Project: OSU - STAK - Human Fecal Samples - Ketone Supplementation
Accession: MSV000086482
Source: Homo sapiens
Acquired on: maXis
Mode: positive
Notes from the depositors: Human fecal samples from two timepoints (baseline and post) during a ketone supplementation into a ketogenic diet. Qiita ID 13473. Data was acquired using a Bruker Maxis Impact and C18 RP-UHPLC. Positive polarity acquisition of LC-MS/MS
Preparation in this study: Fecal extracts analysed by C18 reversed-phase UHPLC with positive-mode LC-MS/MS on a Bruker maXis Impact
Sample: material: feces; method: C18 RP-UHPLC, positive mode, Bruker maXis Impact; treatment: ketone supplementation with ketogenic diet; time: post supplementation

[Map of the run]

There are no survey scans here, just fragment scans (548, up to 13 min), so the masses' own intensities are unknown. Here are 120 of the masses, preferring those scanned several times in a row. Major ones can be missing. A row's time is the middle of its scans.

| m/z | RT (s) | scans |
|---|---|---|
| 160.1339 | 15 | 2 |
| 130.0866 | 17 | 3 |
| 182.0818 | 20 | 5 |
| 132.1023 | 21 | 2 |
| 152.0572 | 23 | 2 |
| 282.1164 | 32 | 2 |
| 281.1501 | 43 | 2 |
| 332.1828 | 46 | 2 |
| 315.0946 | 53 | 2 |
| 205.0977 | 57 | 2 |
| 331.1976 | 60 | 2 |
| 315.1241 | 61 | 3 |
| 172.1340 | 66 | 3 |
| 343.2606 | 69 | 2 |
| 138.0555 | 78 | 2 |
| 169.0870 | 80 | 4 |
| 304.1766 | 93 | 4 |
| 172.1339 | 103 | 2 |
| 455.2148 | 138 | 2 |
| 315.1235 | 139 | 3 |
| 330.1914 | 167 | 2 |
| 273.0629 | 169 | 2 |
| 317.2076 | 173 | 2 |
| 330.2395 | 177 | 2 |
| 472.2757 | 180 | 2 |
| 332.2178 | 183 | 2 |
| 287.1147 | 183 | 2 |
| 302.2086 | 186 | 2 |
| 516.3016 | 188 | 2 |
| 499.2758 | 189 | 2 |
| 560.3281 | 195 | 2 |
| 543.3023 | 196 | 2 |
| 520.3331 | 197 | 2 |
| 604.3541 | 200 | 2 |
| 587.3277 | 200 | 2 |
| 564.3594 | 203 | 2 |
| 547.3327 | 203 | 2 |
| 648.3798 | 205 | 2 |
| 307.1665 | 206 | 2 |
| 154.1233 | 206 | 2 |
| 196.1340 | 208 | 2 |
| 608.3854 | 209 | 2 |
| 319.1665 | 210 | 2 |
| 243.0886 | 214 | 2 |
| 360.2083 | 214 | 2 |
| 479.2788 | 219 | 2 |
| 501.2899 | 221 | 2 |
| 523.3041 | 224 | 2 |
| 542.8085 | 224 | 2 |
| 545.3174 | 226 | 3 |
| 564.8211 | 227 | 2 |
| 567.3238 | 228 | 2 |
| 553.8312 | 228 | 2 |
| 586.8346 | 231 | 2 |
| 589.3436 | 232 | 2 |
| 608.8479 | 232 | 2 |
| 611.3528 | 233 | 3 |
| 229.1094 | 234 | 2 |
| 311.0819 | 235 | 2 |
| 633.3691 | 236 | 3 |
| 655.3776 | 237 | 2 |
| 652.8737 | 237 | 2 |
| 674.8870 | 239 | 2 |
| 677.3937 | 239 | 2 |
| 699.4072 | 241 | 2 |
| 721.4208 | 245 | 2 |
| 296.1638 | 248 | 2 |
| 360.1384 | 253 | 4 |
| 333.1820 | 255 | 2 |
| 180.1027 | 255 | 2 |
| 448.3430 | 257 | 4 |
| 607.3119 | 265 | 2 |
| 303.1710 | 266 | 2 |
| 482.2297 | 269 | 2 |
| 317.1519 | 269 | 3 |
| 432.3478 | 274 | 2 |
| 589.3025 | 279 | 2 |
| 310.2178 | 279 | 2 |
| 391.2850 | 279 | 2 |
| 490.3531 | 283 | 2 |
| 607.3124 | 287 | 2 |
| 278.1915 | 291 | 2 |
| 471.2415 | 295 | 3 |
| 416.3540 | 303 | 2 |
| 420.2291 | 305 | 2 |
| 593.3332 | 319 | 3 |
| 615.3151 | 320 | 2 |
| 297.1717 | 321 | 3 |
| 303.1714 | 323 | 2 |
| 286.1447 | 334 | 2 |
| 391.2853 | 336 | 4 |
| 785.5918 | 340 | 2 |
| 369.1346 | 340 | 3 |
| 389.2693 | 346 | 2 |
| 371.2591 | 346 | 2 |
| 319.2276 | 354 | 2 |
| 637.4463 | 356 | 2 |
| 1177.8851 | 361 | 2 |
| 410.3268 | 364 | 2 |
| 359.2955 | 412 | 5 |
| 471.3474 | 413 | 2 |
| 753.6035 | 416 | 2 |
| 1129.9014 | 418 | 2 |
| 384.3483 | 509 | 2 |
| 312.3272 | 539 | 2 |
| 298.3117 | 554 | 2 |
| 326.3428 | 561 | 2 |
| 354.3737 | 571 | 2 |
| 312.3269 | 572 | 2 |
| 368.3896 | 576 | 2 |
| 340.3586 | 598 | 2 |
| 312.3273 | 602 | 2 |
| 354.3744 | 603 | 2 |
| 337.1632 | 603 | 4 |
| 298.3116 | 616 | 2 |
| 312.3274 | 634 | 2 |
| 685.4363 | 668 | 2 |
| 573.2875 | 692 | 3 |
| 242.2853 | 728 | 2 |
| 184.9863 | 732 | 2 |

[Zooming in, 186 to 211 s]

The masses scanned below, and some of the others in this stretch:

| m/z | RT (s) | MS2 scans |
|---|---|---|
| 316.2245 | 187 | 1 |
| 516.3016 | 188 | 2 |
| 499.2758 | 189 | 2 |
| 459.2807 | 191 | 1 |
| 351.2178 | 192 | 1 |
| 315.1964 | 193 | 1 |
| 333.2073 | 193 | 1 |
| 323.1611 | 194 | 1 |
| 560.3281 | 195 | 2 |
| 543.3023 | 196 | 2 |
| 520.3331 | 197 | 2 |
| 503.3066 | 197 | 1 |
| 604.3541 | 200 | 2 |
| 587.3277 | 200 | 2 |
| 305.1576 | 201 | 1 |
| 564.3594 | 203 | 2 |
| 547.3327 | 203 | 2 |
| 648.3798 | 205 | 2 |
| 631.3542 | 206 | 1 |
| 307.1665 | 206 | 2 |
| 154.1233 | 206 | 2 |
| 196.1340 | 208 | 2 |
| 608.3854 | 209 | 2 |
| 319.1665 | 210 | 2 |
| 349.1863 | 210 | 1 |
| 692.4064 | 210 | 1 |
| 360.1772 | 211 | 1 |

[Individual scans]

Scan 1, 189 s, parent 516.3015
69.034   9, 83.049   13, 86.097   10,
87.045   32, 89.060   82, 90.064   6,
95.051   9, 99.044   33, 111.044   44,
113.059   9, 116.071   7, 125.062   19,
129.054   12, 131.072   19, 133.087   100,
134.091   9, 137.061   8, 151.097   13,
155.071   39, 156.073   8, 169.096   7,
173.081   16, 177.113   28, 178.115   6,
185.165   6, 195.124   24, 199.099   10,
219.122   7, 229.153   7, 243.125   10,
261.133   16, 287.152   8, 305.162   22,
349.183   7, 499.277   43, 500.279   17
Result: C22H46NO12+; most likely C22H42O12 as [M+NH4]+. No structure assigned.
Fragment ions: m/z 499.277 C22H43O12+ (NH3 lost); m/z 261.133 C12H21O6+; m/z 243.125 C12H19O5+; m/z 219.122 C10H19O5+; m/z 195.124 C8H19O5+; m/z 177.113 C8H17O4+; m/z 173.081 C8H13O4+; m/z 155.071 C8H11O3+; m/z 151.097 C6H15O4+; m/z 137.061 C8H9O2+; m/z 133.087 C6H13O3+; m/z 131.072 C6H11O3+; m/z 129.054 C6H9O3+; m/z 113.059 C6H9O2+; m/z 111.044 C6H7O2+; m/z 99.044 C5H7O2+; m/z 89.060 C4H9O2+; m/z 87.045 C4H7O2+; m/z 83.049 C5H7O+; m/z 69.034 C4H5O+
Candidates for C22H42O12 [M+NH4]+, with the chance of each: OCCOCCOCCOCCOC1COC2C(OCCOCCOCCOCCO)COC12: 35%; O=C(CCCCC(=O)OCCOCCOCCOCCO)OCCOCCOCCOCCO: 16%; not listed: 49%

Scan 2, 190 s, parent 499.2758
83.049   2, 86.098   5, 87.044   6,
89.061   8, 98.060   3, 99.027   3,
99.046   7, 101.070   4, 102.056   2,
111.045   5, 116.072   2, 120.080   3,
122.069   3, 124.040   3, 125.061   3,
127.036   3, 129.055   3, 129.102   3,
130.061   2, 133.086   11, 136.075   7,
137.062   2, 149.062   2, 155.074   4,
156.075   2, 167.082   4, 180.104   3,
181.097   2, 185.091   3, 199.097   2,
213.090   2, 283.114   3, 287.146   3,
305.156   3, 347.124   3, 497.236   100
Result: Comes out with scan 1, and the two masses fit one molecule, C22H42O12, as [M+NH4]+ there and [M+H]+ here. So this ion is probably C22H43O12+.

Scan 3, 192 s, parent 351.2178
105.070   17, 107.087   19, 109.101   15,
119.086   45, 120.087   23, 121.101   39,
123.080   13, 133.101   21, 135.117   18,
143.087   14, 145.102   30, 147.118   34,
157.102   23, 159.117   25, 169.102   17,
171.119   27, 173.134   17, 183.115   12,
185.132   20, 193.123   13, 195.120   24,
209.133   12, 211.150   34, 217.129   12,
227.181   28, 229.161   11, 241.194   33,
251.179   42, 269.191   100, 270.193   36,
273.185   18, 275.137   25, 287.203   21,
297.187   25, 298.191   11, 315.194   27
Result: C20H31O5+; most likely C20H30O5 as [M+H]+. No structure assigned.
Fragment ions: m/z 315.194 C20H27O3+ (2 H2O lost); m/z 297.187 C20H25O2+ (3 H2O lost); m/z 287.203 C19H27O2+ (CH2O2 + H2O lost); m/z 273.185 C18H25O2+ (C2H6O3 lost); m/z 269.191 C19H25O+; m/z 251.179 C19H23+; m/z 241.194 C18H25+ (C2H6O5 lost); m/z 229.161 C16H21O+ (C4H10O4 lost); m/z 227.181 C17H23+ (C3H8O5 lost); m/z 193.123 C12H17O2+ (C8H14O3 lost); m/z 185.132 C14H17+ (C6H14O5 lost); m/z 173.134 C13H17+ (C7H14O5 lost); m/z 169.102 C13H13+; m/z 159.117 C12H15+ (C8H16O5 lost); m/z 157.102 C12H13+ (C8H18O5 lost); m/z 147.118 C11H15+; m/z 145.102 C11H13+; m/z 143.087 C11H11+; m/z 135.117 C10H15+; m/z 133.101 C10H13+; m/z 123.080 C8H11O+; m/z 121.101 C9H13+; m/z 119.086 C9H11+; m/z 109.101 C8H13+; m/z 107.087 C8H11+; m/z 105.070 C8H9+

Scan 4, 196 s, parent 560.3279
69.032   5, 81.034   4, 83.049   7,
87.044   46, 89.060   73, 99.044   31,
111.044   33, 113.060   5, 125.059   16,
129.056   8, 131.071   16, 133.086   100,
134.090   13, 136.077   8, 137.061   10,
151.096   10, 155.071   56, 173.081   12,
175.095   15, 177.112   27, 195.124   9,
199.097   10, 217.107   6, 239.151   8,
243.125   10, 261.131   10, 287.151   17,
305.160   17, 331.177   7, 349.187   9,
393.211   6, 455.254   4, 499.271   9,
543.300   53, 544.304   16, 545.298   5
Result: C24H50NO13+; most likely C24H46O13 as [M+NH4]+. No structure assigned.
Fragment ions: m/z 543.300 C24H47O13+ (NH3 lost); m/z 305.160 C14H25O7+; m/z 287.151 C14H23O6+; m/z 217.107 C10H17O5+; m/z 199.097 C10H15O4+; m/z 195.124 C8H19O5+; m/z 177.112 C8H17O4+; m/z 173.081 C8H13O4+; m/z 155.071 C8H11O3+; m/z 151.096 C6H15O4+; m/z 137.061 C8H9O2+; m/z 133.086 C6H13O3+; m/z 131.071 C6H11O3+; m/z 129.056 C6H9O3+; m/z 125.059 C7H9O2+; m/z 113.060 C6H9O2+; m/z 111.044 C6H7O2+; m/z 99.044 C5H7O2+; m/z 89.060 C4H9O2+; m/z 87.044 C4H7O2+; m/z 83.049 C5H7O+; m/z 81.034 C5H5O+

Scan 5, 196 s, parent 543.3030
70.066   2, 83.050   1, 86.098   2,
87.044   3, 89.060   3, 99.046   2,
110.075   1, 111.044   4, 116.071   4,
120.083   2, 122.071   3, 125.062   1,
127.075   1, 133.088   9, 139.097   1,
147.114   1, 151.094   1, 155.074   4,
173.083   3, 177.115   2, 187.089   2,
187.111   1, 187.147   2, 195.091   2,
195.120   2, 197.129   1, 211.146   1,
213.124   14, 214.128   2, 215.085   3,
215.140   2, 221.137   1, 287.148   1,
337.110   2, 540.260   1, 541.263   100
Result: Comes out with scan 4, and the two masses fit one molecule, C24H46O13, as [M+NH4]+ there and [M+H]+ here. That would make the ion C24H47O13+.

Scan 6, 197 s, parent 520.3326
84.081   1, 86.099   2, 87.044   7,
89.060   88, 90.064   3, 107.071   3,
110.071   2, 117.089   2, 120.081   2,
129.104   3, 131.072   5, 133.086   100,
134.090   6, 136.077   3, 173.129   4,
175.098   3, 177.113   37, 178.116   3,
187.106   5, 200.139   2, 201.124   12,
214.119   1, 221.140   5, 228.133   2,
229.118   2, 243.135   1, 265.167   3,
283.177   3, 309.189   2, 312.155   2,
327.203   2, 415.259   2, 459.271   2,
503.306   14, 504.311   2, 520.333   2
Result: Level 3: C22H46O12 | [M+NH4]+ | undecaethylene glycol or isomer | C(COCCOCCOCCOCCO)OCCOCCOCCOCCOCCOCCO.
Fragment ions: m/z 520.333 C22H50NO12+ (precursor); m/z 503.306 C22H47O12+ (NH3 lost); m/z 221.140 C10H21O5+; m/z 177.113 C8H17O4+; m/z 175.098 C8H15O4+; m/z 133.086 C6H13O3+; m/z 89.060 C4H9O2+; m/z 87.044 C4H7O2+

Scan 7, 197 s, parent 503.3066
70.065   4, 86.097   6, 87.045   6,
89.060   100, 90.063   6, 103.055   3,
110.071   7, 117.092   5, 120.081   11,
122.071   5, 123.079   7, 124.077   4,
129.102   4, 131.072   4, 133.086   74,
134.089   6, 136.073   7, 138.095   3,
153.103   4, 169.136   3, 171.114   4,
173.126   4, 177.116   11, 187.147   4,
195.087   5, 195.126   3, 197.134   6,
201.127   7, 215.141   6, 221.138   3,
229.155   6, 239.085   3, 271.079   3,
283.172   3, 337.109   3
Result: Comes out with scan 6, and the two masses fit one molecule, C22H46O12, as [M+NH4]+ there and [M+H]+ here. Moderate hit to undecaethylene glycol, OCCOCCOCCOCCOCCOCCOCCOCCOCCOCCOCCO; C22H46O12 as [M+H]+. The formula is firmer than the structure. Belongs to Organooxygen compounds.
Fragment ions: m/z 221.138 C10H21O5+; m/z 133.086 C6H13O3+; m/z 131.072 C6H11O3+; m/z 117.092 C6H13O2+; m/z 89.060 C4H9O2+; m/z 87.045 C4H7O2+

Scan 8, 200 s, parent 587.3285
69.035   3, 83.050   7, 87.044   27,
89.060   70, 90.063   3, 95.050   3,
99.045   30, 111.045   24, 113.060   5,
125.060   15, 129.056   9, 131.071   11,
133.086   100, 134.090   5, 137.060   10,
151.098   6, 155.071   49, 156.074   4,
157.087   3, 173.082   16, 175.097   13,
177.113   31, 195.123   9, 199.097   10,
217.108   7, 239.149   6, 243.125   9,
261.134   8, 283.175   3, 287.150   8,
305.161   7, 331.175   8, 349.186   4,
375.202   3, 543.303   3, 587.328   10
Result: C26H51O14+; most likely C26H50O14 as [M+H]+. No structure assigned.
Fragment ions: m/z 587.328 C26H51O14+ (precursor); m/z 305.161 C14H25O7+; m/z 287.150 C14H23O6+; m/z 261.134 C12H21O6+; m/z 243.125 C12H19O5+; m/z 239.149 C10H23O6+; m/z 217.108 C10H17O5+; m/z 199.097 C10H15O4+; m/z 195.123 C8H19O5+; m/z 177.113 C8H17O4+; m/z 175.097 C8H15O4+; m/z 173.082 C8H13O4+; m/z 155.071 C8H11O3+; m/z 137.060 C8H9O2+; m/z 133.086 C6H13O3+; m/z 131.071 C6H11O3+; m/z 129.056 C6H9O3+; m/z 125.060 C7H9O2+; m/z 113.060 C6H9O2+; m/z 111.045 C6H7O2+; m/z 99.045 C5H7O2+; m/z 89.060 C4H9O2+; m/z 87.044 C4H7O2+; m/z 83.050 C5H7O+

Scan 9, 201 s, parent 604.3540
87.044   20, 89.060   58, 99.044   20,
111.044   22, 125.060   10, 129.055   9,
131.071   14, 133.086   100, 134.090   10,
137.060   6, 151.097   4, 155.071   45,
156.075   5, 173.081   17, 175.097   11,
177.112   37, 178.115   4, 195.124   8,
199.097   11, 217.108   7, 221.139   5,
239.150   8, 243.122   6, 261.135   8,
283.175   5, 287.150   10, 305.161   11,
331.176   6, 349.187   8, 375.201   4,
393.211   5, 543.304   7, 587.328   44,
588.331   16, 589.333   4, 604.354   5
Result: Appears at about the same time as scan 8, and the two masses fit one molecule, C26H50O14, as [M+H]+ there and [M+NH4]+ here. That would make the ion C26H54NO14+.
Fragment ions: m/z 604.354 C26H54NO14+ (precursor); m/z 587.328 C26H51O14+ (NH3 lost); m/z 543.304 C24H47O13+ (C2H7NO lost); m/z 331.176 C16H27O7+; m/z 305.161 C14H25O7+; m/z 287.150 C14H23O6+; m/z 283.175 C12H27O7+; m/z 261.135 C12H21O6+; m/z 243.122 C12H19O5+; m/z 239.150 C10H23O6+; m/z 221.139 C10H21O5+; m/z 217.108 C10H17O5+; m/z 199.097 C10H15O4+; m/z 195.124 C8H19O5+; m/z 177.112 C8H17O4+; m/z 175.097 C8H15O4+; m/z 173.081 C8H13O4+; m/z 155.071 C8H11O3+; m/z 151.097 C6H15O4+; m/z 137.060 C8H9O2+; m/z 133.086 C6H13O3+; m/z 131.071 C6H11O3+; m/z 129.055 C6H9O3+; m/z 125.060 C7H9O2+; m/z 111.044 C6H7O2+; m/z 99.044 C5H7O2+; m/z 89.060 C4H9O2+; m/z 87.044 C4H7O2+

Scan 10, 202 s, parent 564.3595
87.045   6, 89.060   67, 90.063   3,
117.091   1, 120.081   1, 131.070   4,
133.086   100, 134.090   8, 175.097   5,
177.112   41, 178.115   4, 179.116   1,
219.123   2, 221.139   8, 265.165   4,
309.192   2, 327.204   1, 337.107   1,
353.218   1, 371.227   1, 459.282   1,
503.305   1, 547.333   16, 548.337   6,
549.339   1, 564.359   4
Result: [M+NH4]+ of dodecaethylene glycol (C24H50O13); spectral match. OCCOCCOCCOCCOCCOCCOCCOCCOCCOCCOCCOCCO. (Organooxygen compounds).
Fragment ions: m/z 564.359 C24H54NO13+ (precursor); m/z 547.333 C24H51O13+ (NH3 lost); m/z 503.305 C22H47O12+ from *OCCOCCOCCOCCOCCOCCOCCOCCOCCOCCOCCO; m/z 309.192 C14H29O7+ from *CCOCCOCCOCCOCCOCCOCCO; m/z 265.165 C12H25O6+ from *CCOCCOCCOCCOCCOCCO; m/z 221.139 C10H21O5+ from *CCOCCOCCOCCOCCO; m/z 177.112 C8H17O4+ from *CCOCCOCCOCCO; m/z 175.097 C8H15O4+; m/z 133.086 C6H13O3+ from *CCOCCOCCO; m/z 131.070 C6H11O3+; m/z 117.091 C6H13O2+; m/z 89.060 C4H9O2+ from *CCOCCO; m/z 87.045 C4H7O2+

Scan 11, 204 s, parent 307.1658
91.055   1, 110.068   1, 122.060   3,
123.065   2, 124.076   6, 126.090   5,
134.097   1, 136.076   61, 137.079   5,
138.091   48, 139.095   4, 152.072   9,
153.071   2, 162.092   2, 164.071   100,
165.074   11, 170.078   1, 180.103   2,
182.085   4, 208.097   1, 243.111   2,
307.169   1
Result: Ion formula C16H23N2O4+; adduct and structure open. This scan alone may not settle the call.
Fragment ions: m/z 307.169 C16H23N2O4+ (precursor); m/z 164.071 C9H10NO2+ (C7H13NO2 lost); m/z 152.072 C8H10NO2+ (C8H13NO2 lost); m/z 138.091 C8H12NO+ (C8H11NO3 lost); m/z 136.076 C8H10NO+ (C8H13NO3 lost); m/z 124.076 C7H10NO+ (C9H13NO3 lost)

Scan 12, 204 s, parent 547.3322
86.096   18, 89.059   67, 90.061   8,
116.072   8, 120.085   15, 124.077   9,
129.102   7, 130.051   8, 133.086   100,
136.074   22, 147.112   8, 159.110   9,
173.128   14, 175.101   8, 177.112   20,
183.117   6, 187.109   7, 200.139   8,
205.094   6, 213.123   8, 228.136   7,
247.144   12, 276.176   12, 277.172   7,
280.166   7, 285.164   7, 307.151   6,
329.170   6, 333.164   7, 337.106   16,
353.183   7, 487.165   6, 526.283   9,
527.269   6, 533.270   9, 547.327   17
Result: Comes out with scan 10, and the two masses fit one molecule, C24H50O13, as [M+NH4]+ there and [M+H]+ here. From this scan alone: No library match. Formula: undetermined. Fragments with one fitting formula: 147.112 C6H15N2O2+, 124.077 C7H10NO+, 116.072 C5H10NO2+, 89.059 C4H9O2+, 86.096 C5H12N+. Possible markers: 89.059 (polyethylene glycol unit), 86.096 (leucine or isoleucine immonium).

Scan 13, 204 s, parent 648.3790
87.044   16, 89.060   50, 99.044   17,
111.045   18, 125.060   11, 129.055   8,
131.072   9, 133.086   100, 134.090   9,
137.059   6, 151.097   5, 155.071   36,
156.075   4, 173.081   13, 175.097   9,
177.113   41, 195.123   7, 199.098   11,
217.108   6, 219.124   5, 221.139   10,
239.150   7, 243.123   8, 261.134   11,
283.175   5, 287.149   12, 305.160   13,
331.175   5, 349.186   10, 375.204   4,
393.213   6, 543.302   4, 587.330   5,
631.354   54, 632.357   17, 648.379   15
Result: C28H58NO15+; most likely C28H54O15 as [M+NH4]+. No structure assigned.
Fragment ions: m/z 648.379 C28H58NO15+ (precursor); m/z 631.354 C28H55O15+ (NH3 lost); m/z 587.330 C26H51O14+ (C2H7NO lost); m/z 349.186 C16H29O8+; m/z 331.175 C16H27O7+; m/z 305.160 C14H25O7+; m/z 287.149 C14H23O6+; m/z 283.175 C12H27O7+; m/z 261.134 C12H21O6+; m/z 243.123 C12H19O5+; m/z 239.150 C10H23O6+; m/z 221.139 C10H21O5+; m/z 219.124 C10H19O5+; m/z 217.108 C10H17O5+; m/z 199.098 C10H15O4+; m/z 195.123 C8H19O5+; m/z 177.113 C8H17O4+; m/z 175.097 C8H15O4+; m/z 173.081 C8H13O4+; m/z 155.071 C8H11O3+; m/z 151.097 C6H15O4+; m/z 137.059 C8H9O2+; m/z 133.086 C6H13O3+; m/z 131.072 C6H11O3+; m/z 129.055 C6H9O3+; m/z 125.060 C7H9O2+; m/z 111.045 C6H7O2+; m/z 99.044 C5H7O2+; m/z 89.060 C4H9O2+; m/z 87.044 C4H7O2+
Candidates for C28H54O15 [M+NH4]+, with the chance of each: OCCOCCOCCOCCOCCOCCOC1COC2C(OCCOCCOCCOCCOCCO)COC12 (in silico): 8%; O=C(O)CCCCC(=O)OCCOCCOCCOCCOCCOCCOCCOCCOCCOCCOCCO: 5%; not listed: 87%

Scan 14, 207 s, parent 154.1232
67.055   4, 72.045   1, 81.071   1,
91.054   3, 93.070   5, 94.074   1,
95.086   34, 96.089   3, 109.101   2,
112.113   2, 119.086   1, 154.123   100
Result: C9H15NO, seen as [M+H]+. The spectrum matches Gabapentin-lactam, O=C1CC2(CCCCC2)CN1 (MSI level 2).
Fragment ions: m/z 154.123 C9H16NO+ (precursor); m/z 119.086 C9H11+ (H2O + NH3 lost); m/z 112.113 C7H14N+ (C2H2O lost); m/z 109.101 C8H13+ (CH3NO lost); m/z 95.086 C7H11+ (C2H5NO lost); m/z 93.070 C7H9+ (C2H7NO lost); m/z 91.054 C7H7+; m/z 72.045 C3H6NO+ (C6H10 lost); m/z 67.055 C5H7+ (C4H9NO lost)

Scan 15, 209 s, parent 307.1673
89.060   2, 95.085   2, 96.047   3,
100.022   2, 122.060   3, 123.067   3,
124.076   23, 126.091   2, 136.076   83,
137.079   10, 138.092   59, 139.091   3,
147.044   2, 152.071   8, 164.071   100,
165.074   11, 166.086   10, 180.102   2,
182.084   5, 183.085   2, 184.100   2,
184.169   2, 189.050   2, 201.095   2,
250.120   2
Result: Ion formula C16H23N2O4+; adduct and structure open.
Fragment ions: m/z 166.086 C9H12NO2+ (C7H11NO2 lost); m/z 164.071 C9H10NO2+ (C7H13NO2 lost); m/z 152.071 C8H10NO2+ (C8H13NO2 lost); m/z 138.092 C8H12NO+ (C8H11NO3 lost); m/z 136.076 C8H10NO+ (C8H13NO3 lost); m/z 124.076 C7H10NO+ (C9H13NO3 lost)

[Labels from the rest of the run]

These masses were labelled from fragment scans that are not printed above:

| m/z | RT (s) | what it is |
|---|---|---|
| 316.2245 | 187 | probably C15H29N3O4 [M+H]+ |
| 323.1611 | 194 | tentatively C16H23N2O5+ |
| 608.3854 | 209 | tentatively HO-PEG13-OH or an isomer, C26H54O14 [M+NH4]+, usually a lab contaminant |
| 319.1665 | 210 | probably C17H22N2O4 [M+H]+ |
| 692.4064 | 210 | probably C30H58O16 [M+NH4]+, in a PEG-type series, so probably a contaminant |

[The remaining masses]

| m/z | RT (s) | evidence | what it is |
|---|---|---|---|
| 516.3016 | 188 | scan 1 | probably C22H42O12 [M+NH4]+, in a PEG-type series, so probably a contaminant |
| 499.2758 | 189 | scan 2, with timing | probably [M+H]+ of the molecule that gives 516.3016 (C22H42O12), in a PEG-type series, so probably a contaminant |
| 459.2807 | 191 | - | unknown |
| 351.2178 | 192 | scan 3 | probably C20H30O5 [M+H]+ |
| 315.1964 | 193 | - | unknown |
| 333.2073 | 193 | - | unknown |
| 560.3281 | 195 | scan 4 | probably C24H46O13 [M+NH4]+, in a PEG-type series, so probably a contaminant |
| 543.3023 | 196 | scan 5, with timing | probably [M+H]+ of the molecule that gives 560.3281 (C24H46O13), in a PEG-type series, so probably a contaminant |
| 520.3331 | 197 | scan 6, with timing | probably [M+NH4]+ of the molecule that gives 503.3066 (tentatively undecaethylene glycol or an isomer), usually a lab contaminant |
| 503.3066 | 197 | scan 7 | tentatively undecaethylene glycol or an isomer, C22H46O12 [M+H]+, usually a lab contaminant |
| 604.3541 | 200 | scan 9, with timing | probably [M+NH4]+ of the molecule that gives 587.3277 (C26H50O14) |
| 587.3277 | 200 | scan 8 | probably C26H50O14 [M+H]+ |
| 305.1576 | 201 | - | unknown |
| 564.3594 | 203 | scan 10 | putatively dodecaethylene glycol, C24H50O13 [M+NH4]+, usually a lab contaminant |
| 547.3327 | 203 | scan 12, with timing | probably [M+H]+ of the molecule that gives 564.3594 (putatively dodecaethylene glycol), usually a lab contaminant |
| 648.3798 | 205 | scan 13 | probably C28H54O15 [M+NH4]+, in a PEG-type series, so probably a contaminant |
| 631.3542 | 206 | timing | probably [M+H]+ of the molecule that gives 648.3798 (C28H54O15), in a PEG-type series, so probably a contaminant |
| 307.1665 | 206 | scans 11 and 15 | probably C16H23N2O4+ |
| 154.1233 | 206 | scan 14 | putatively Gabapentin-lactam, C9H15NO [M+H]+ |
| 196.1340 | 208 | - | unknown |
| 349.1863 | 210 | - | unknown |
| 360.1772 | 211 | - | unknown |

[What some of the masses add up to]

- At 188 s, 2 masses probably come from one molecule, C22H42O12, in a PEG-type series, so probably a contaminant: 516.3016 [M+NH4]+ and 499.2758 [M+H]+.
- At 195 s, 2 masses probably come from one molecule, C24H46O13, in a PEG-type series, so probably a contaminant: 560.3281 [M+NH4]+ and 543.3023 [M+H]+.
- At 197 s, 2 masses probably come from one molecule, tentatively undecaethylene glycol or an isomer (C22H46O12), usually a lab contaminant: 503.3066 [M+H]+ and 520.3331 [M+NH4]+.
- At 200 s, 2 masses probably come from one molecule, C26H50O14: 587.3277 [M+H]+ and 604.3541 [M+NH4]+.
- At 203 s, 2 masses probably come from one molecule, putatively dodecaethylene glycol (C24H50O13), usually a lab contaminant: 564.3594 [M+NH4]+ and 547.3327 [M+H]+.
- At 205 s, 2 masses probably come from one molecule, C28H54O15, in a PEG-type series, so probably a contaminant: 648.3798 [M+NH4]+ and 631.3542 [M+H]+.